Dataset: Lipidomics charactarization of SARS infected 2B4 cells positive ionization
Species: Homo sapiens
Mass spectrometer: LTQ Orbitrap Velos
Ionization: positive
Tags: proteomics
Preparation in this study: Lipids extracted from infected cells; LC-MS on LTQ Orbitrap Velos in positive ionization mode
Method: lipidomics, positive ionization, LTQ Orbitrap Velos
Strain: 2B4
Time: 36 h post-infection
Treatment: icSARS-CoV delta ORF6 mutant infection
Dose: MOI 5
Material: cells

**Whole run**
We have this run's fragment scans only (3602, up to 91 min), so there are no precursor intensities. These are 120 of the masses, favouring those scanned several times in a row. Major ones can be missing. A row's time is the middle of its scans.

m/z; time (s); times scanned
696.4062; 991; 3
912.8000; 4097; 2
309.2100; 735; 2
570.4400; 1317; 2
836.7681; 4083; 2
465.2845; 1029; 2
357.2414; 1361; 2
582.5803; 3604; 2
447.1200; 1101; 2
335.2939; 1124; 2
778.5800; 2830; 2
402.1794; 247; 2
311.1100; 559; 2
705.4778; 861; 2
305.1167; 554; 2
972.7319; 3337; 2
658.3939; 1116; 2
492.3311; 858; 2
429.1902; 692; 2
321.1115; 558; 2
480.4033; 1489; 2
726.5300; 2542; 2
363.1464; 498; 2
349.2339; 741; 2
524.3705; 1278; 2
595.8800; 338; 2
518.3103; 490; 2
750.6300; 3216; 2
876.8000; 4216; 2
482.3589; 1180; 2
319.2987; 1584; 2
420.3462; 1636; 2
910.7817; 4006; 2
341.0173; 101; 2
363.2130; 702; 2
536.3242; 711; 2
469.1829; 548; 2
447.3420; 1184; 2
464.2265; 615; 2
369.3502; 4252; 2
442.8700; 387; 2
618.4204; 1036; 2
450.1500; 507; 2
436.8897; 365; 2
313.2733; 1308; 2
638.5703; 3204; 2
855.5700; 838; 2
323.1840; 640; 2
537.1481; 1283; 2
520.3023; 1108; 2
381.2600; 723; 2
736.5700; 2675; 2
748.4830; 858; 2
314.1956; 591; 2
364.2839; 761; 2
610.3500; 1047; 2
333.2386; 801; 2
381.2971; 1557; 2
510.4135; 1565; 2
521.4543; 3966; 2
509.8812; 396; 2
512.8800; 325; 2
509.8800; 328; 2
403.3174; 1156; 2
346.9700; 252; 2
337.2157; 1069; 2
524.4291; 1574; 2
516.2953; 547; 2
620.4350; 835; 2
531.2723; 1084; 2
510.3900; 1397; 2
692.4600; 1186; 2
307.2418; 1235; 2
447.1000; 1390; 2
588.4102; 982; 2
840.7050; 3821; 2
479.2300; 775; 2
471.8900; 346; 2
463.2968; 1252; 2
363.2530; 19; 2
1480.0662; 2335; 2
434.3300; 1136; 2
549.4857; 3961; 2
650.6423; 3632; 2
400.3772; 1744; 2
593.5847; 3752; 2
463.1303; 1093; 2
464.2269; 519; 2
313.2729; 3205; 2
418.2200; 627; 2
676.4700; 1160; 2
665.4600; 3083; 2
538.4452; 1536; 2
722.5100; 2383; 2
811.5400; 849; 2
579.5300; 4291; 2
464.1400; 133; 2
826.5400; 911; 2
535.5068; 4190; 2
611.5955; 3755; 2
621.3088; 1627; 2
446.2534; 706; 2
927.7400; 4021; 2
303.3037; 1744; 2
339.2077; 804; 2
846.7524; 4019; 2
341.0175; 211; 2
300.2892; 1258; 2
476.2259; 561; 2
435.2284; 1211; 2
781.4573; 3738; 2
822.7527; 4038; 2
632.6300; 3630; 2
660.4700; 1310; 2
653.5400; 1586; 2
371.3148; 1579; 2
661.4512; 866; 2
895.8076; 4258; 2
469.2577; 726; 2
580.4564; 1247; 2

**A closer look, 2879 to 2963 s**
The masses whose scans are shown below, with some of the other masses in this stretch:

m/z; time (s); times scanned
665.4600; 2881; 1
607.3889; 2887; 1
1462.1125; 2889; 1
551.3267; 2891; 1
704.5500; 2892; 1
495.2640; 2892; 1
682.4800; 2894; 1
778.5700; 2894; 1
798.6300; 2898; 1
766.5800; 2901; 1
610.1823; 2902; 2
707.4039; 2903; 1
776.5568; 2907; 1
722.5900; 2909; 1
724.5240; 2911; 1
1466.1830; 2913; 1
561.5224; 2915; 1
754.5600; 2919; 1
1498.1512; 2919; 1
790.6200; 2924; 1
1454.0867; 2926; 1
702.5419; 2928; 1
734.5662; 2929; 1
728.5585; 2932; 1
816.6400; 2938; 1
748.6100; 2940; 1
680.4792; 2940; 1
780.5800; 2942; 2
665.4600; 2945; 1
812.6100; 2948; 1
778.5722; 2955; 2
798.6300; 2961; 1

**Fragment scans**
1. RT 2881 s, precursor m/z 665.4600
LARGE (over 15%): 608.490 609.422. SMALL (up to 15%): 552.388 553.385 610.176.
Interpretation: Best ion formula, uncertain: C42H64O4P+. The selected precursor is its M+2 isotope peak.

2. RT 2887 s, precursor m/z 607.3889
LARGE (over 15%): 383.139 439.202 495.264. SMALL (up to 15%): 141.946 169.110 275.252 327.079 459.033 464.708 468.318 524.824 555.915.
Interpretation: Likely formula C38H55O4P ([M+H]+, ion C38H56O4P+).
Peak assignments: 383.139 = C22H24O4P+ | 439.202 = C26H32O4P+ | 495.264 = C30H40O4P+
Ranked candidates for C38H55O4P [M+H]+: CC(C)(C)c1ccc(OP(=O)(Oc2ccc(C(C)(C)C)cc2C(C)(C)C)Oc2ccc(C(C)(C)C)cc2C(C)(C)C)cc1 (in silico) (16%) | (2-tert-butylphenyl) bis(2,4-ditert-butylphenyl) phosphate, CC(C)(C)c1ccc(OP(=O)(Oc2ccccc2C(C)(C)C)Oc2ccc(C(C)(C)C)cc2C(C)(C)C)c(C(C)(C)C)c1 (4%) | something else (80%)

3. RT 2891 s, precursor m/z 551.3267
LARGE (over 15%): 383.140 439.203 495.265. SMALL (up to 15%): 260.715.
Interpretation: [M+H]+ of C34H47O4P; a weak lead is bis(2,4-ditert-butylphenyl) phenyl phosphate, CC(C)(C)c1ccc(OP(=O)(Oc2ccccc2)Oc2ccc(C(C)(C)C)cc2C(C)(C)C)c(C(C)(C)C)c1 or something close to it.
Peak assignments: 383.140 = C22H24O4P+ | 439.203 = C26H32O4P+ | 495.265 = C30H40O4P+ loss of C4H8
Ranked candidates for C34H47O4P [M+H]+: bis(2,4-ditert-butylphenyl) phenyl phosphate, CC(C)(C)c1ccc(OP(=O)(Oc2ccccc2)Oc2ccc(C(C)(C)C)cc2C(C)(C)C)c(C(C)(C)C)c1 (33%) | something else (67%)

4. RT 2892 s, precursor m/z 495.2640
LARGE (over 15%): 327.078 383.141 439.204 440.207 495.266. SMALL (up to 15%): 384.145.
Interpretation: Composition C30H40O4P+; not identified further.
Peak assignments: 327.078 = C18H16O4P+ | 383.141 = C22H24O4P+ | 439.204 = C26H32O4P+ loss of C4H8 | 495.266 = C30H40O4P+ (precursor)

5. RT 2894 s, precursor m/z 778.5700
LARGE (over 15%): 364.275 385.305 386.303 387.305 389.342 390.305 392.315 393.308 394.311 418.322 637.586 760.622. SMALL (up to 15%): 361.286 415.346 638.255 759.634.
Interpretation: Best ion formula, uncertain: C45H81NO7P+. This scan alone may not settle the call.
Peak assignments: 361.286 = C20H42O3P+ | 386.303 = C25H40NO2+ | 387.305 = C29H39+ | 389.342 = C26H45O2+ | 392.315 = C24H42NO3+

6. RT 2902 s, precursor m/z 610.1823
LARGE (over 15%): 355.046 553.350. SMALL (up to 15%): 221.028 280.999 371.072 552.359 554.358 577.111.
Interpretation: Likely siloxane background ion. This scan alone may not settle the call.

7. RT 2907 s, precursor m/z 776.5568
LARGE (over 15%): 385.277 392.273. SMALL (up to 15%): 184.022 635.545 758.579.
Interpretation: Best ion formula, uncertain: C45H79NO7P+.

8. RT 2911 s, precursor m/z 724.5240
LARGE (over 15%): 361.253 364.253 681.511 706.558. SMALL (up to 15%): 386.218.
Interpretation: Likely formula C41H74NO7P ([M+H]+, ion C41H75NO7P+). This scan alone may not settle the call.
Peak assignments: 361.253 = C26H33O+ | 681.511 = C39H72NO6P+•

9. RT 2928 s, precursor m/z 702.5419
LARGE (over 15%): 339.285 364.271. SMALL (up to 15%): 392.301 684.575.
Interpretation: Best ion formula, uncertain: C39H77NO7P+.

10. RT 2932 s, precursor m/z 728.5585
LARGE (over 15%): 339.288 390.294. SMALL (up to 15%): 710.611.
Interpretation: Likely the lipid PE O-36:3 (C41H78NO7P, [M+H]+).
Peak assignments: 339.288 = C21H39O3+

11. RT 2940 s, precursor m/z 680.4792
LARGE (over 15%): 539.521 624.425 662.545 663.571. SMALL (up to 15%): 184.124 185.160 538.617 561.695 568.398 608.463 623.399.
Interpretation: Best ion formula, uncertain: C42H67NO4P+. This ion alone may not settle the call.

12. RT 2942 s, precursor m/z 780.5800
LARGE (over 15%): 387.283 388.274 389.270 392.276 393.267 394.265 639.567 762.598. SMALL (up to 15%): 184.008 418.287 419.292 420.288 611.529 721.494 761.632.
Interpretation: Best ion formula, uncertain: C45H81NO7P+. The selected precursor is its M+2 isotope peak.

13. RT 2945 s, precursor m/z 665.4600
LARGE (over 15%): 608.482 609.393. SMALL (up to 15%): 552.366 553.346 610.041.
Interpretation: Best ion formula, uncertain: C42H64O4P+. The selected precursor is its M+2 isotope peak.

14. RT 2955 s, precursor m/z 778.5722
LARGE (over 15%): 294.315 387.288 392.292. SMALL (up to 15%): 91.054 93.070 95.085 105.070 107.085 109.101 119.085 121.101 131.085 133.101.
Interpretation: Composition C45H81NO7P+; not identified further.
Peak assignments: 91.054 = C7H7+ | 93.070 = C7H9+ | 95.085 = C7H11+ | 105.070 = C8H9+ | 107.085 = C8H11+ | 109.101 = C8H13+ | 119.085 = C9H11+ | 121.101 = C9H13+ | 131.085 = C10H11+ | 133.101 = C10H13+ | 294.315 = C20H40N+ | 387.288 = C25H39O3+ | 392.292 = C20H43NO4P+

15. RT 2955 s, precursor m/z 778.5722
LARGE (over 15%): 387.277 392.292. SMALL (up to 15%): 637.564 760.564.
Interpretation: Best ion formula, uncertain: C45H81NO7P+.
Peak assignments: 387.277 = C24H37NO3+• | 760.564 = C45H79NO6P+ loss of H2O

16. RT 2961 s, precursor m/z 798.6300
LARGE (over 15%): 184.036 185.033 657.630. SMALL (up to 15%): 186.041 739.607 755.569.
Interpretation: Likely formula C46H88NO7P ([M+H]+, ion C46H89NO7P+).
Peak assignments: 184.036 = C4H11NO5P+ | 657.630 = C41H86O3P+

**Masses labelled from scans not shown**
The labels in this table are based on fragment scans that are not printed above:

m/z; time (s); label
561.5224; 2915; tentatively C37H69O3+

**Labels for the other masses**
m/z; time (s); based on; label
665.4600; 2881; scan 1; perhaps an isotope peak of C42H64O4P+
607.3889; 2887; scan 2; probably C38H55O4P [M+H]+
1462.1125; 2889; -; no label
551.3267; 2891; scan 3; tentatively bis(2,4-ditert-butylphenyl) phenyl phosphate or an isomer, C34H47O4P [M+H]+, usually a lab contaminant
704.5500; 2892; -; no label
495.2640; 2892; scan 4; C30H40O4P+
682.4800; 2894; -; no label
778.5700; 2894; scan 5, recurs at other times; tentatively C45H81NO7P+ (perhaps background, or a peak's tail)
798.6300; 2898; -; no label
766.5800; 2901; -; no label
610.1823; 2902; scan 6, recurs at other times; probably a siloxane background ion (perhaps background, or a peak's tail)
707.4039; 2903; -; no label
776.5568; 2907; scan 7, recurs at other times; tentatively C45H79NO7P+ (perhaps background, or a peak's tail)
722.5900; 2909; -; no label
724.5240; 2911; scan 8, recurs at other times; probably C41H74NO7P [M+H]+ (perhaps background, or a peak's tail)
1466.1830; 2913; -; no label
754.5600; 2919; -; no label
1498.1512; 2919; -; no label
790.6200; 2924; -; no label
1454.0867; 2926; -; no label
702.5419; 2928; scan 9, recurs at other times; tentatively C39H77NO7P+ (perhaps background, or a peak's tail)
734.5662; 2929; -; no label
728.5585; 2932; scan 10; likely PE O-36:3, C41H78NO7P [M+H]+
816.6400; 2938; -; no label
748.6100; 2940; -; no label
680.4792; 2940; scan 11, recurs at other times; tentatively C42H67NO4P+ (perhaps background, or a peak's tail)
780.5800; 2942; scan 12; perhaps an isotope peak of C45H81NO7P+
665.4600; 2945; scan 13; perhaps an isotope peak of C42H64O4P+
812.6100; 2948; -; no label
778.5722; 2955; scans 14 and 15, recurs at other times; C45H81NO7P+ (perhaps background, or a peak's tail)
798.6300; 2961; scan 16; probably C46H88NO7P [M+H]+